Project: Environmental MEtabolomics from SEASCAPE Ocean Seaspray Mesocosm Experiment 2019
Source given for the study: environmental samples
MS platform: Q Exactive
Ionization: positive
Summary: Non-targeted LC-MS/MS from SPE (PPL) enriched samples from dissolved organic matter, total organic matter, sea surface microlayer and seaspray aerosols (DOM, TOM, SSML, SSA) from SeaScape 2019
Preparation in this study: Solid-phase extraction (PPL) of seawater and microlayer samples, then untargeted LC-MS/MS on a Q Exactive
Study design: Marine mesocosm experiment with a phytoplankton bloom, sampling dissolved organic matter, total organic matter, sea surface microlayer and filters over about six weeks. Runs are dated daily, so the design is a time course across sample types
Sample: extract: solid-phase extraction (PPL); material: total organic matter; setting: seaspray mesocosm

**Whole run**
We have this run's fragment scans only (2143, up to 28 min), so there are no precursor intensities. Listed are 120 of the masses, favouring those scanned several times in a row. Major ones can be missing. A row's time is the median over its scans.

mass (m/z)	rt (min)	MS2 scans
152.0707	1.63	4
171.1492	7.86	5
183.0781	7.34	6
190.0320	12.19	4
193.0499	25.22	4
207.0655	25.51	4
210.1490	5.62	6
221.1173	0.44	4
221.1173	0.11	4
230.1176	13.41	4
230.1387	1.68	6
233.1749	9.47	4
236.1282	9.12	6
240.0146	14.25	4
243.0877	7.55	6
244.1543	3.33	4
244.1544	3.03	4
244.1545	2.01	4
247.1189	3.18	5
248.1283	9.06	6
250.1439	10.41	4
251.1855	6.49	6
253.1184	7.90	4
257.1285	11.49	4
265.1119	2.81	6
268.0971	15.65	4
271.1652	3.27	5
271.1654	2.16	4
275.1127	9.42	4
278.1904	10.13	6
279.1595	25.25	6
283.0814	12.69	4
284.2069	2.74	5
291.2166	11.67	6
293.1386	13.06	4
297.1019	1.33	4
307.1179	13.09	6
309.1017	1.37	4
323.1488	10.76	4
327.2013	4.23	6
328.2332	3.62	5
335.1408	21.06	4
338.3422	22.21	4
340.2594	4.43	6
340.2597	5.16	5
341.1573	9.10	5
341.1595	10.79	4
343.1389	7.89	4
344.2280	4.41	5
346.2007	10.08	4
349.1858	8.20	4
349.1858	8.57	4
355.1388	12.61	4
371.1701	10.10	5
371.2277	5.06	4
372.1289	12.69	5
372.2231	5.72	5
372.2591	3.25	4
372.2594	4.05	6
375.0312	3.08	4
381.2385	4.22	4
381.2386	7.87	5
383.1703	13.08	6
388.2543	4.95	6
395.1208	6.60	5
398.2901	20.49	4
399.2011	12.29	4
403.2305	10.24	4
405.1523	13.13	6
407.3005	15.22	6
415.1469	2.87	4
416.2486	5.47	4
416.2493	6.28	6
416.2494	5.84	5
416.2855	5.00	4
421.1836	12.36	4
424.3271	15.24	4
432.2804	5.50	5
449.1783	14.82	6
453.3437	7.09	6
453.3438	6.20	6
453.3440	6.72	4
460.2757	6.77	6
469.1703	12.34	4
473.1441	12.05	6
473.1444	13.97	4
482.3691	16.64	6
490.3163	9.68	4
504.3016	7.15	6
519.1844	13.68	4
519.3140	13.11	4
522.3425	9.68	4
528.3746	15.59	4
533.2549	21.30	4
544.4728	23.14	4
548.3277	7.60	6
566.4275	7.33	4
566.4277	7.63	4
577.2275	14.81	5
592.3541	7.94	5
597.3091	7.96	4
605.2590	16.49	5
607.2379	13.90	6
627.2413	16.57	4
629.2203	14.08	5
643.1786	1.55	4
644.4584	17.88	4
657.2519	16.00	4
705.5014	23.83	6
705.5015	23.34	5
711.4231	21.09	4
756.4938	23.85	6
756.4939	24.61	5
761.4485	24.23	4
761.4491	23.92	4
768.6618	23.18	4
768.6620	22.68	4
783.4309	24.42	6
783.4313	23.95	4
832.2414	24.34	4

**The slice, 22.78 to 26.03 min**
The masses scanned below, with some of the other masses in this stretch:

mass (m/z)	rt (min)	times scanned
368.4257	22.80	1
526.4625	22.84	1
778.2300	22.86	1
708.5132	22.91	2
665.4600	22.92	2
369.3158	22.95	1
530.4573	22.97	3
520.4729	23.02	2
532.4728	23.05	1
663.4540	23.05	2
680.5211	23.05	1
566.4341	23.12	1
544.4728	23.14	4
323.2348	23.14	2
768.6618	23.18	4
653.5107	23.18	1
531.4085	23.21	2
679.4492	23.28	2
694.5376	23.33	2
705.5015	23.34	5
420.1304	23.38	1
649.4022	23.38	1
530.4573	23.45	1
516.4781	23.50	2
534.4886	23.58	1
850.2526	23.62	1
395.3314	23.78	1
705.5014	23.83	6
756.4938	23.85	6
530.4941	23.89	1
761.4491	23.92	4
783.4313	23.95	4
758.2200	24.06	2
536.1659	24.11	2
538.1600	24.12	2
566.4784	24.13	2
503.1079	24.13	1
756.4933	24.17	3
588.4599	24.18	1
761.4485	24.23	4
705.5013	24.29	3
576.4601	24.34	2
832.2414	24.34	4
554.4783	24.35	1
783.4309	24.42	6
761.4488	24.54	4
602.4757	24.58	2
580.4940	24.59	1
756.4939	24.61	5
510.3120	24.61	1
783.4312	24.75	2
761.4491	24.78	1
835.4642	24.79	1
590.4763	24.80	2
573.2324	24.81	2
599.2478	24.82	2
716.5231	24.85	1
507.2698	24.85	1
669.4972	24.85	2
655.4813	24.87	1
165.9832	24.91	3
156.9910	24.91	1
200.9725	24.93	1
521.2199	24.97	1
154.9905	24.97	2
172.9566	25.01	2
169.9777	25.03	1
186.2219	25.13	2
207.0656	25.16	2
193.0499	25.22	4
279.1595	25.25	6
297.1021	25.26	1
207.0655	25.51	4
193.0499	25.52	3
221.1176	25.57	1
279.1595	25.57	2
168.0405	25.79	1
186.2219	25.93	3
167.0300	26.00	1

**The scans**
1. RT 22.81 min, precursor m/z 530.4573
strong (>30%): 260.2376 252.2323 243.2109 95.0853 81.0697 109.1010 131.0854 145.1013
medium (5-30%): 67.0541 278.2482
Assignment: Ion C34H60NO3+, likely [M+H]+ of C34H59NO3; structure open.
Peak assignments:
  67.0541 C5H7+
  81.0697 C6H9+
  95.0853 C7H11+
  109.1010 C8H13+
  131.0854 C10H11+
  145.1013 C11H13+
  243.2109 C18H27+
  252.2323 C16H30NO+
  260.2376 C18H30N+
  278.2482 C18H32NO+

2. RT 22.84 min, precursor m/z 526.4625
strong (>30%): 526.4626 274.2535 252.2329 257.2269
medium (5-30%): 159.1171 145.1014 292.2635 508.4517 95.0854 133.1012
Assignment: A weak lead: Cer 35:5;O2, C35H61NO3, [M+H-H2O]+.
Peak assignments:
  95.0854 C7H11+
  133.1012 C10H13+
  145.1014 C11H13+
  159.1171 C12H15+
  252.2329 C16H30NO+
  257.2269 C19H29+
  274.2535 C19H32N+
  292.2635 C19H34NO+
  508.4517 C35H58NO+ (loss of H2O)
  526.4626 precursor

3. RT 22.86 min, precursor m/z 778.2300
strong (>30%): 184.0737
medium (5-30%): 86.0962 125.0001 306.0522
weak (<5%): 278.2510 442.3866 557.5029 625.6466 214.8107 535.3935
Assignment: Likely siloxane background ion. This scan alone may not settle the call.

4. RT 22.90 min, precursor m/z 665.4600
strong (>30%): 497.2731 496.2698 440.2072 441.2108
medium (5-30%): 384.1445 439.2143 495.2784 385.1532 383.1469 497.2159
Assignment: Ion formula C42H64O4P+; adduct and structure open. The selected precursor is its M+2 isotope peak.

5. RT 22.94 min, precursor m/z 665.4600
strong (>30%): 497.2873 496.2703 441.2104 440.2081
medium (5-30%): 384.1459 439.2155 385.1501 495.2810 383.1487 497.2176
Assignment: Best ion formula, uncertain: C42H64O4P+. The selected precursor is its M+2 isotope peak.

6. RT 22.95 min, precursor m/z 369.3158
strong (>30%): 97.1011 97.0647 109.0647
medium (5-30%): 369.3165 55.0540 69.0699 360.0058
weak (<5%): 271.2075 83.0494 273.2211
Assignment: Ion C26H41O+, likely [M+H]+ of C26H40O; structure open.
Peak assignments:
  55.0540 C4H7+
  69.0699 C5H9+
  83.0494 C5H7O+
  97.0647 C6H9O+
  97.1011 C7H13+
  109.0647 C7H9O+
  273.2211 C19H29O+ (loss of C7H12)
  369.3165 precursor
Ranked candidates for C26H40O [M+H]+:
  26,27-Dinorergosta-4,22-dien-3-one, CC(C)C=CC(C)C1CCC2C3CCC4=CC(=O)CCC4(C)C3CCC12C, p=32%
  C=CCCCC(C)C1CCC2C3CCC4=CC(=O)CCC4(C)C3CCC12C, p=6%
  other, p=62%

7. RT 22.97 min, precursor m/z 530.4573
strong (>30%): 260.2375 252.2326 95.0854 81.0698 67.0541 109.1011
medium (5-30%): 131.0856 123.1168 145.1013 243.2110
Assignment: Ion C34H60NO3+, likely [M+H]+ of C34H59NO3; structure open. Likely class: Fatty Acyls.
Peak assignments:
  67.0541 C5H7+
  81.0698 C6H9+
  95.0854 C7H11+
  109.1011 C8H13+
  123.1168 C9H15+
  131.0856 C10H11+
  145.1013 C11H13+
  243.2110 C18H27+
  252.2326 C16H30NO+
  260.2375 C18H30N+

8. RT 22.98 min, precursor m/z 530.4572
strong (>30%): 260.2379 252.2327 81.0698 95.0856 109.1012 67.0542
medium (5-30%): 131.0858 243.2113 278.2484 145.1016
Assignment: Ion C34H60NO3+, likely [M+H]+ of C34H59NO3; structure open.
Peak assignments:
  67.0542 C5H7+
  81.0698 C6H9+
  95.0856 C7H11+
  109.1012 C8H13+
  131.0858 C10H11+
  145.1016 C11H13+
  243.2113 C18H27+
  252.2327 C16H30NO+
  260.2379 C18H30N+
  278.2484 C18H32NO+

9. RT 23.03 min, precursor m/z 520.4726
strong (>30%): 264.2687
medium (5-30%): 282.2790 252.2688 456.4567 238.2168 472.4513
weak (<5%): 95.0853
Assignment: The fragments point to ceramide: Cer 18:1;O2/15:2, C33H61NO3, [M+H]+.
Peak assignments:
  95.0853 C7H11+
  238.2168 C15H28NO+
  252.2688 C17H34N+
  264.2687 C18H34N+
  282.2790 C18H36NO+
  456.4567 C32H58N+ (loss of CH2O2 + H2O)
  472.4513 C32H58NO+ (loss of CH4O2)

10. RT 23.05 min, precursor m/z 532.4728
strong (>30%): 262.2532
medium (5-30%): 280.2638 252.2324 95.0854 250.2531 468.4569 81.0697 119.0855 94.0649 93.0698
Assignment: A weak lead: Cer 34:4;O2, C34H61NO3, [M+H]+.
Peak assignments:
  81.0697 C6H9+
  93.0698 C7H9+
  94.0649 C6H8N+
  95.0854 C7H11+
  119.0855 C9H11+
  250.2531 C17H32N+
  252.2324 C16H30NO+
  262.2532 C18H32N+
  280.2638 C18H34NO+
  468.4569 C33H58N+ (loss of CH2O2 + H2O)

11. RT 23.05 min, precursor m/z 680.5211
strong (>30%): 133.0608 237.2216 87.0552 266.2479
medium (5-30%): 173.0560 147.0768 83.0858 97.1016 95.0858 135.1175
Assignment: Low-mass fragments fit 173.0560 C6H9N2O4+, 147.0768 C5H11N2O3+, 97.1016 C7H13+, 95.0858 C7H11+, 87.0552 C3H7N2O+, 83.0858 C6H11+. Tentative formulas, best first: C38H70N3O7+ 0.14.

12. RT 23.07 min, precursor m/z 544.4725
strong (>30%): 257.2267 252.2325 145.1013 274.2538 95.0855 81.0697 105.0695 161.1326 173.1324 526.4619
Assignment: Ion formula C35H62NO3+; adduct and structure open.
Peak assignments:
  81.0697 C6H9+
  95.0855 C7H11+
  105.0695 C8H9+
  145.1013 C11H13+
  161.1326 C12H17+
  173.1324 C13H17+
  252.2325 C16H30NO+
  257.2267 C19H29+
  274.2538 C19H32N+
  526.4619 C35H60NO2+ (loss of H2O)

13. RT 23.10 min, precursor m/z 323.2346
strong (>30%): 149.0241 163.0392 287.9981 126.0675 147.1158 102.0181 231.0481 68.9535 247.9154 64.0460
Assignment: Best ion formula, uncertain: C16H36O4P+.

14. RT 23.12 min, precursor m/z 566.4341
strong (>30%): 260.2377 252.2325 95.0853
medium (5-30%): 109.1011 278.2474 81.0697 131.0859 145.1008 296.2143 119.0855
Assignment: Low-mass fragments fit 145.1008 C11H13+, 131.0859 C10H11+, 119.0855 C9H11+, 109.1011 C8H13+, 95.0853 C7H11+, 81.0697 C6H9+. Tentative formulas, best first: C33H61NO4P+ 0.13.

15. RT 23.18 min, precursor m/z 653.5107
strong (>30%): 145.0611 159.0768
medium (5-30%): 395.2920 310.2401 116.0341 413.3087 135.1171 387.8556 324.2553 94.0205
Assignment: Ion C37H69N2O7+, likely [M+H]+ of C37H68N2O7; structure open.
Peak assignments:
  116.0341 C4H6NO3+
  135.1171 C10H15+
  145.0611 C5H9N2O3+
  159.0768 C6H11N2O3+
  310.2401 C21H30N2+•
  395.2920 C22H39N2O4+
Ranked candidates for C37H68N2O7 [M+H]+:
  CC(C)CCCCCCCC=CCCC(=O)OC(CCCCCCCCCCCC(C)C)CC(=O)NCC(=O)NC(CO)C(=O)O, p=46%
  CCCCCC=CCCCCCCCC(=O)OC(CCCCCCCC)CCCCCCCC(=O)NCC(=O)NC(CO)C(=O)O, p=9%
  other, p=45%

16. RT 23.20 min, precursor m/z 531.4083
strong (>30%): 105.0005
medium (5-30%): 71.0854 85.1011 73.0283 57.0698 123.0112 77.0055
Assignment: [M+H]+ of C30H58O5S; probably CCCCCCCCCCCCOC(=O)CCSCCC(=O)OCCCCCCC(O)CCCCC or a near isomer.
Peak assignments:
  57.0698 C4H9+
  71.0854 C5H11+
  73.0283 C3H5O2+
  77.0055 C2H5OS+
  85.1011 C6H13+
  105.0005 C3H5O2S+
  123.0112 C3H7O3S+

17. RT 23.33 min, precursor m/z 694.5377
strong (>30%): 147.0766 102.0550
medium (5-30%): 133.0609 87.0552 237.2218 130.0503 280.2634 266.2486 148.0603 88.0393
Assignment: Low-mass fragments fit 147.0766 C5H11N2O3+, 130.0503 C5H8NO3+, 102.0550 C4H8NO2+, 88.0393 C3H6NO2+, 87.0552 C3H7N2O+.

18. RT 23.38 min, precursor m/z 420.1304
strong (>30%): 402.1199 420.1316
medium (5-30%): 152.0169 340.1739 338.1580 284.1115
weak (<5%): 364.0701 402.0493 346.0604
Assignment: Ion C21H26NO4S2+, likely [M+H]+ of C21H25NO4S2; structure open.
Peak assignments:
  152.0169 C7H6NOS+
  338.1580 C21H24NOS+ (loss of H2O3S)
  340.1739 C21H26NOS+ (loss of SO3)
  402.1199 C21H24NO3S2+ (loss of H2O)
  420.1316 precursor

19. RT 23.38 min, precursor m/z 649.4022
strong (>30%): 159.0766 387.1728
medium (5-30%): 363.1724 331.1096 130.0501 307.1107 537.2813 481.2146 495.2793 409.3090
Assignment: Low-mass fragments fit 159.0766 C6H11N2O3+, 130.0501 C5H8NO3+.

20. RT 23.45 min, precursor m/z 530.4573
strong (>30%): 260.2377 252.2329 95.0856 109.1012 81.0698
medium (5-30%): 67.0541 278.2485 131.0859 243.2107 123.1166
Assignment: Ion C34H60NO3+, likely [M+H]+ of C34H59NO3; structure open.
Peak assignments:
  67.0541 C5H7+
  81.0698 C6H9+
  95.0856 C7H11+
  109.1012 C8H13+
  123.1166 C9H15+
  131.0859 C10H11+
  243.2107 C18H27+
  252.2329 C16H30NO+
  260.2377 C18H30N+
  278.2485 C18H32NO+

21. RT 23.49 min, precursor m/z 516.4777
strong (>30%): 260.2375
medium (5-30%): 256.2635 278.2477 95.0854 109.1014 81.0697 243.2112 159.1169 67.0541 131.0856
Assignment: Likely the lipid Cer 34:3;O2 (C34H63NO3, [M+H-H2O]+).
Peak assignments:
  67.0541 C5H7+
  81.0697 C6H9+
  95.0854 C7H11+
  109.1014 C8H13+
  131.0856 C10H11+
  159.1169 C12H15+
  243.2112 C18H27+
  256.2635 C16H34NO+
  260.2375 C18H30N+
  278.2477 C18H32NO+

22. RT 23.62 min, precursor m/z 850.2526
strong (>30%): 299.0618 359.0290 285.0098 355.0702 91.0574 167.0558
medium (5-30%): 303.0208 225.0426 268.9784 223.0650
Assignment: Likely siloxane background ion.

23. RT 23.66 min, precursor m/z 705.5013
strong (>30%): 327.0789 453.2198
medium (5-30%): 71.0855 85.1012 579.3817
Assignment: Best ion formula, uncertain: C45H70O4P+.
Peak assignments:
  71.0855 C5H11+
  85.1012 C6H13+
  327.0789 C18H16O4P+
  453.2198 C27H34O4P+
Ranked candidates for C45H69O4P [M+H]+:
  tris(2-nonylphenyl) phosphate, CCCCCCCCCc1ccccc1OP(=O)(Oc1ccccc1CCCCCCCCC)Oc1ccccc1CCCCCCCCC, p=9%
  tris[2-(7-methyloctyl)phenyl] phosphate, CC(C)CCCCCCc1ccccc1OP(=O)(Oc1ccccc1CCCCCCC(C)C)Oc1ccccc1CCCCCCC(C)C, p=7%
  tris(4-nonylphenyl) phosphate, CCCCCCCCCc1ccc(OP(=O)(Oc2ccc(CCCCCCCCC)cc2)Oc2ccc(CCCCCCCCC)cc2)cc1, p=7%
  CCCCCCC(C)(C)c1ccc(OP(=O)(Oc2ccc(C(C)(C)CCCCCC)cc2)Oc2ccc(C(C)(C)CCCCCC)cc2)cc1 (in silico), p=4%
  other, p=73%

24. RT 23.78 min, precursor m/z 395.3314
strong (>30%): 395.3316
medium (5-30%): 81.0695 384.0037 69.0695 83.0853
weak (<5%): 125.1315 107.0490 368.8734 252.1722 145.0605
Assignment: Best ion formula, uncertain: C28H43O+. The call may need more than this one scan.

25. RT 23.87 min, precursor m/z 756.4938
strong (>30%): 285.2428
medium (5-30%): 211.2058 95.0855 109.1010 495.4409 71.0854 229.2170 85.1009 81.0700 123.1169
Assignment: Likely the lipid SQDG 28:0 (C37H70O12S, [M+NH4]+).
Peak assignments:
  71.0854 C5H11+
  81.0700 C6H9+
  85.1009 C6H13+
  95.0855 C7H11+
  109.1010 C8H13+
  123.1169 C9H15+
  211.2058 C14H27O+
  229.2170 C14H29O2+
  285.2428 C17H33O3+
  495.4409 C31H59O4+

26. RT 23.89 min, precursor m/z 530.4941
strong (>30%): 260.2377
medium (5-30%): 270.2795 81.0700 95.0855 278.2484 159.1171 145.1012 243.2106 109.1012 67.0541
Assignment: A weak lead: Cer 35:3;O2, C35H65NO3, [M+H-H2O]+.
Peak assignments:
  67.0541 C5H7+
  81.0700 C6H9+
  95.0855 C7H11+
  109.1012 C8H13+
  145.1012 C11H13+
  159.1171 C12H15+
  243.2106 C18H27+
  260.2377 C18H30N+
  270.2795 C17H36NO+
  278.2484 C18H32NO+

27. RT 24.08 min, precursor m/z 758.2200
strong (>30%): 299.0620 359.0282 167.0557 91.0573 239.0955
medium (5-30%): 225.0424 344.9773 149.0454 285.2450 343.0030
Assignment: Likely siloxane background ion.

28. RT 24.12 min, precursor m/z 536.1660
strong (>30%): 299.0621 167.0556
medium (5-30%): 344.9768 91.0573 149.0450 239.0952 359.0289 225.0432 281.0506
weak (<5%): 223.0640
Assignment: Likely siloxane background ion.

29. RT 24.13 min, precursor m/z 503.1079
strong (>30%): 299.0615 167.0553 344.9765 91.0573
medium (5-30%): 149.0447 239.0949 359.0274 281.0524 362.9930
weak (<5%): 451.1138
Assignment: Likely siloxane background ion.

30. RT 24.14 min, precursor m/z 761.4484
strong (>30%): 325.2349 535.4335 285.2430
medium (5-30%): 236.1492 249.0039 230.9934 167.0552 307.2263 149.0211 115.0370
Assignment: A weak lead: SQDG 28:0, C37H70O12S, [M+Na]+.
Peak assignments:
  115.0370 C3H8NaO3+
  149.0211 C6H6NaO3+
  167.0552 C5H11O6+
  285.2430 C17H33O3+
  307.2263 C19H31O3+
  325.2349 C17H34NaO4+
  535.4335 C31H60NaO5+

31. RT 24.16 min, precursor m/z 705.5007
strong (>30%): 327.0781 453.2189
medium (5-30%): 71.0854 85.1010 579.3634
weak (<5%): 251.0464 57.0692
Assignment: Best ion formula, uncertain: C45H70O4P+.
Peak assignments:
  57.0692 C4H9+
  71.0854 C5H11+
  85.1010 C6H13+
  251.0464 C12H12O4P+
  327.0781 C18H16O4P+
  453.2189 C27H34O4P+
Ranked candidates for C45H69O4P [M+H]+:
  tris(2-nonylphenyl) phosphate, CCCCCCCCCc1ccccc1OP(=O)(Oc1ccccc1CCCCCCCCC)Oc1ccccc1CCCCCCCCC, p=9%
  tris[2-(7-methyloctyl)phenyl] phosphate, CC(C)CCCCCCc1ccccc1OP(=O)(Oc1ccccc1CCCCCCC(C)C)Oc1ccccc1CCCCCCC(C)C, p=7%
  tris(4-nonylphenyl) phosphate, CCCCCCCCCc1ccc(OP(=O)(Oc2ccc(CCCCCCCCC)cc2)Oc2ccc(CCCCCCCCC)cc2)cc1, p=7%
  CCCCCCC(C)(C)c1ccc(OP(=O)(Oc2ccc(C(C)(C)CCCCCC)cc2)Oc2ccc(C(C)(C)CCCCCC)cc2)cc1 (in silico), p=4%
  other, p=73%

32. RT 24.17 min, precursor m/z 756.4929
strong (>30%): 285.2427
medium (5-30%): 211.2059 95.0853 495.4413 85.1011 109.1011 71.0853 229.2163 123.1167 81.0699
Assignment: Comes out with scan 30, and the two masses fit one molecule, C37H70O12S, as [M+Na]+ there and [M+NH4]+ here. Lipid: SQDG 14:0_14:0 (C37H70O12S, [M+NH4]+).
Peak assignments:
  71.0853 C5H11+
  81.0699 C6H9+
  85.1011 C6H13+
  95.0853 C7H11+
  109.1011 C8H13+
  123.1167 C9H15+
  211.2059 C14H27O+
  229.2163 C14H29O2+
  285.2427 C17H33O3+
  495.4413 C31H59O4+

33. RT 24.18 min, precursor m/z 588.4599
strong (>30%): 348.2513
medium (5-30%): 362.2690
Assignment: Best ion formula, uncertain: C34H63NNaO5+. This scan alone may not settle the call.
Peak assignments:
  348.2513 C19H35NNaO3+
  362.2690 C22H36NO3+
Ranked candidates for C34H63NO5 [M+Na]+:
  CC(C)CCCCCCCC=CCCC(=O)OC(CCCCCCCCCCCC(C)C)CC(=O)NCC(=O)O, p=33%
  other, p=67%

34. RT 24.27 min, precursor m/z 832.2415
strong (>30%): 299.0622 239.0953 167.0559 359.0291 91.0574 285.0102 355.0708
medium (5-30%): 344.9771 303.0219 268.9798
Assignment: Likely siloxane background ion.

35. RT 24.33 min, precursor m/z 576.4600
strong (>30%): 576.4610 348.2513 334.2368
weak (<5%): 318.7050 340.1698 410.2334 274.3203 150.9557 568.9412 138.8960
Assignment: Ion C33H63NNaO5+, likely [M+Na]+ of C33H63NO5; structure open. This scan alone may not settle the call.
Peak assignments:
  348.2513 C19H35NNaO3+
  576.4610 precursor
Ranked candidates for C33H63NO5 [M+Na]+:
  Topostin B-553, CCCCCCCCCCCCCC(CC(=O)NCC(=O)O)OC(=O)CCCCCCCCCCCC(C)C, p=26%
  NAGly 15:0/16:0, CCCCCCCCCCCCCCC(=O)OC(CCCCCCCC)CCCCCCC(=O)NCC(=O)O, p=24%
  CC(C)CCCCCCCCCCCC(=O)OC(CCCCCCCCCCC(C)C)CC(=O)NCC(=O)O, p=7%
  CC(C)CCCCCCCCCCCC(CC(=O)NCC(=O)O)OC(=O)CCCCCCCCCCC(C)C, p=5%
  other, p=38%

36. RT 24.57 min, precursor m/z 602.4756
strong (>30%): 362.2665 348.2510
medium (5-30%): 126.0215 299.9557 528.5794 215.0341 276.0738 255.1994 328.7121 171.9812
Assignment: Best ion formula, uncertain: C35H65NNaO5+.
Peak assignments:
  348.2510 C19H35NNaO3+
  362.2665 C20H37NNaO3+
Ranked candidates for C35H65NO5 [M+Na]+:
  COC(=O)CNC(=O)CC(CCCCCCCCCCCC(C)C)OC(=O)CCC=CCCCCCCCC(C)C, p=35%
  other, p=65%

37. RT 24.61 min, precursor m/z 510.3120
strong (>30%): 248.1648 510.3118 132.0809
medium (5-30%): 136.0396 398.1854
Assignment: [M+H]+ of C33H39N3O2, probably Cyasorb, CCCCCCCCOc1ccc(-c2nc(-c3ccc(C)cc3C)nc(-c3ccc(C)cc3C)n2)c(O)c1. Likely class: Phenol ethers.
Peak assignments:
  132.0809 C9H10N+
  136.0396 C7H6NO2+
  248.1648 C15H22NO2+
  398.1854 C25H24N3O2+
  510.3118 precursor
Ranked candidates for C33H39N3O2 [M+H]+:
  Cyasorb, CCCCCCCCOc1ccc(-c2nc(-c3ccc(C)cc3C)nc(-c3ccc(C)cc3C)n2)c(O)c1, p=82%
  CCCCC(CC)COc1ccc(-c2nc(-c3ccc(C)cc3C)nc(-c3ccc(C)cc3C)n2)c(O)c1, p=3%
  other, p=15%

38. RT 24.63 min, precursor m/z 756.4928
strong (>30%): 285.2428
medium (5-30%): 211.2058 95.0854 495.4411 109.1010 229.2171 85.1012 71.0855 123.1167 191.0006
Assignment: Likely the lipid SQDG 28:0 (C37H70O12S, [M+NH4]+).
Peak assignments:
  71.0855 C5H11+
  85.1012 C6H13+
  95.0854 C7H11+
  109.1010 C8H13+
  123.1167 C9H15+
  191.0006 C6H7O5S+
  211.2058 C14H27O+
  229.2171 C14H29O2+
  285.2428 C17H33O3+
  495.4411 C31H59O4+

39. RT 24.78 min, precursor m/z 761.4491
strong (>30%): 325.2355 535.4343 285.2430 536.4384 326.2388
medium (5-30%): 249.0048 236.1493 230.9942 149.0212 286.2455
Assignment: A weak lead: SQDG 28:0, C37H70O12S, [M+Na]+.
Peak assignments:
  149.0212 C6H6NaO3+
  230.9942 C6H8NaO6S+
  249.0048 C6H10NaO7S+
  285.2430 C17H33O3+
  325.2355 C17H34NaO4+

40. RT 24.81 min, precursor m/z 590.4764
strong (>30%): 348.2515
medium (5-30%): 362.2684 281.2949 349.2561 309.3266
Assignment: Tentatively CC(C)CCCCCCCCCCCC(=O)OC(CCCCCCCCCCCC(C)C)CC(=O)NCC(=O)O or a related isomer (C34H65NO5, [M+Na]+). Likely class: Carboxylic acids and derivatives. Another ion of the same compound would help confirm this.
Peak assignments:
  348.2515 C19H35NNaO3+

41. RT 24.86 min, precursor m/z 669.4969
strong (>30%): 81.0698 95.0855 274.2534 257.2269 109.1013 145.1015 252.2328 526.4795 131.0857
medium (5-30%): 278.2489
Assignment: Low-mass fragments fit 145.1015 C11H13+, 131.0857 C10H11+, 109.1013 C8H13+, 95.0855 C7H11+, 81.0698 C6H9+.

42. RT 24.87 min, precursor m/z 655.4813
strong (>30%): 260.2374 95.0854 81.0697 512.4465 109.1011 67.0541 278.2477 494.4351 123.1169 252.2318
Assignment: Low-mass fragments fit 123.1169 C9H15+, 109.1011 C8H13+, 95.0854 C7H11+, 81.0697 C6H9+, 67.0541 C5H7+. Tentative formulas, best first: C36H68N2O6P+ 0.16.

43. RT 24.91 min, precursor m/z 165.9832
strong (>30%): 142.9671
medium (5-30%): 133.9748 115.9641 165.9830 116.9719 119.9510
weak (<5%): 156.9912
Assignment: Likely inorganic or metal-containing ion.

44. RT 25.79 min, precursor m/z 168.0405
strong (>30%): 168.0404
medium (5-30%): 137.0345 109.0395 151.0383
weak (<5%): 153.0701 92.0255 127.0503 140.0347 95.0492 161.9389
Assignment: Low-mass fragments fit 140.0347 C6H6NO3+, 109.0395 C5H5N2O+, 95.0492 C6H7O+.

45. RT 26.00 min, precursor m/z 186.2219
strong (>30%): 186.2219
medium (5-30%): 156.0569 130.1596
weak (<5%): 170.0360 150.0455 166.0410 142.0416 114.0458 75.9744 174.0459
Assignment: Ion formula C12H28N+; adduct and structure open.

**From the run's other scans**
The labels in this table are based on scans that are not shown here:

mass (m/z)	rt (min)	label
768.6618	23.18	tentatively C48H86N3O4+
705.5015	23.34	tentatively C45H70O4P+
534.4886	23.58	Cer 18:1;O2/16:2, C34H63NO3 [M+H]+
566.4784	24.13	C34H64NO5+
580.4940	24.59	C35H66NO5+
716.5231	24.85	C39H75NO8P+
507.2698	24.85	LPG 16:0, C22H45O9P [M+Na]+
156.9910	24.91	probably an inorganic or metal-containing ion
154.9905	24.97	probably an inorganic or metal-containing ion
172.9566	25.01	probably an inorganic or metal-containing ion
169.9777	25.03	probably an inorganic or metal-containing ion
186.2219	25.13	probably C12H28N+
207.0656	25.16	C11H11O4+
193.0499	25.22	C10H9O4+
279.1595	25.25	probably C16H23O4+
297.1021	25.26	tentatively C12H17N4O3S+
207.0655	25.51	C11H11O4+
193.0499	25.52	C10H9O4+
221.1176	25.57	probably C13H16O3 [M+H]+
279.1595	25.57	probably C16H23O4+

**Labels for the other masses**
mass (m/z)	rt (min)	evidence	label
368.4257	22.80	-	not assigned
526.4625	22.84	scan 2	tentatively Cer 35:5;O2, C35H61NO3 [M+H-H2O]+
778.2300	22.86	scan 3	probably a siloxane background ion
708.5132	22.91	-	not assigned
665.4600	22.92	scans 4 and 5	perhaps an isotope peak of C42H64O4P+
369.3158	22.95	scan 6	probably C26H40O [M+H]+
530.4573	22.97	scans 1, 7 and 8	probably C34H59NO3 [M+H]+
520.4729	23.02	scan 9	Cer 18:1;O2/15:2, C33H61NO3 [M+H]+
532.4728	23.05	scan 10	tentatively Cer 34:4;O2, C34H61NO3 [M+H]+
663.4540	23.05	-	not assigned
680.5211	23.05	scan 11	not assigned
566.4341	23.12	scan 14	not assigned
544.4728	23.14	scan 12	C35H62NO3+
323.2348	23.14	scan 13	tentatively C16H36O4P+
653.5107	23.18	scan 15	probably C37H68N2O7 [M+H]+
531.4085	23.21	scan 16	likely CCCCCCCCCCCCOC(=O)CCSCCC(=O)OCCCCCCC(O)CCCCC or an isomer, C30H58O5S [M+H]+, usually a lab contaminant
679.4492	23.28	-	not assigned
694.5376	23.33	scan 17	not assigned
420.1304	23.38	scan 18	probably C21H25NO4S2 [M+H]+
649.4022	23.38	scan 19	not assigned
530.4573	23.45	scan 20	probably C34H59NO3 [M+H]+
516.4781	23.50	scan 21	likely Cer 34:3;O2, C34H63NO3 [M+H-H2O]+
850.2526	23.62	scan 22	probably a siloxane background ion
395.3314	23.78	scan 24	tentatively C28H43O+
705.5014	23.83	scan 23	tentatively C45H70O4P+
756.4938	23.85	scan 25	likely SQDG 28:0, C37H70O12S [M+NH4]+
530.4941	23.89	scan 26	tentatively Cer 35:3;O2, C35H65NO3 [M+H-H2O]+
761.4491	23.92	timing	probably [M+Na]+ of the molecule that gives 756.4938 (likely SQDG 28:0)
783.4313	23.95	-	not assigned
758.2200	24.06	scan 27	probably a siloxane background ion
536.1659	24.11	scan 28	probably a siloxane background ion
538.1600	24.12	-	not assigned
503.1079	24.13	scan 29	probably a siloxane background ion
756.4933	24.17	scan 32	SQDG 14:0_14:0, C37H70O12S [M+NH4]+
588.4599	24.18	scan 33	tentatively C34H63NNaO5+
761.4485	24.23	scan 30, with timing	probably [M+Na]+ of the molecule that gives 756.4933 (SQDG 14:0_14:0)
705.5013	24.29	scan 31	tentatively C45H70O4P+
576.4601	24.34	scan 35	probably C33H63NO5 [M+Na]+
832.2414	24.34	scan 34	probably a siloxane background ion
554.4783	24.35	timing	probably [M+H]+ of the molecule that gives 576.4601 (C33H63NO5)
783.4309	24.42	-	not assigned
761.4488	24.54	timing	probably [M+Na]+ of the molecule that gives 756.4939 (likely SQDG 28:0)
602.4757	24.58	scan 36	tentatively C35H65NNaO5+
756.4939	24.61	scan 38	likely SQDG 28:0, C37H70O12S [M+NH4]+
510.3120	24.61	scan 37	likely Cyasorb, C33H39N3O2 [M+H]+, usually a lab contaminant
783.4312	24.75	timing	probably [M+2Na-H]+ of the molecule that gives 761.4491 (tentatively SQDG 28:0)
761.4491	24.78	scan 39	tentatively SQDG 28:0, C37H70O12S [M+Na]+
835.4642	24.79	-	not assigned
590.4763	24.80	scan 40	tentatively CC(C)CCCCCCCCCCCC(=O)OC(CCCCCCCCCCCC(C)C)CC(=O)NCC(=O)O or an isomer, C34H65NO5 [M+Na]+
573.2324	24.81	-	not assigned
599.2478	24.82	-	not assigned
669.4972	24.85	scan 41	not assigned
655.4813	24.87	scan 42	not assigned
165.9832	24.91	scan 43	probably an inorganic or metal-containing ion
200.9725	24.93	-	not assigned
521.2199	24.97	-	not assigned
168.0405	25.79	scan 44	not assigned
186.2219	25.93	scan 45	probably C12H28N+
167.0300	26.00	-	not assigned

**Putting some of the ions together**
- At 23.85 min, 2 masses probably come from one molecule, likely SQDG 28:0 (C37H70O12S): 756.4938 [M+NH4]+ and 761.4491 [M+Na]+.
- At 24.17 min, 2 masses probably come from one molecule, SQDG 14:0_14:0 (C37H70O12S): 756.4933 [M+NH4]+ and 761.4485 [M+Na]+.
- At 24.34 min, 2 masses probably come from one molecule, C33H63NO5: 576.4601 [M+Na]+ and 554.4783 [M+H]+.
- At 24.61 min, 2 masses probably come from one molecule, likely SQDG 28:0 (C37H70O12S): 756.4939 [M+NH4]+ and 761.4488 [M+Na]+.
- At 24.78 min, 2 masses probably come from one molecule, tentatively SQDG 28:0 (C37H70O12S): 761.4491 [M+Na]+ and 783.4312 [M+2Na-H]+.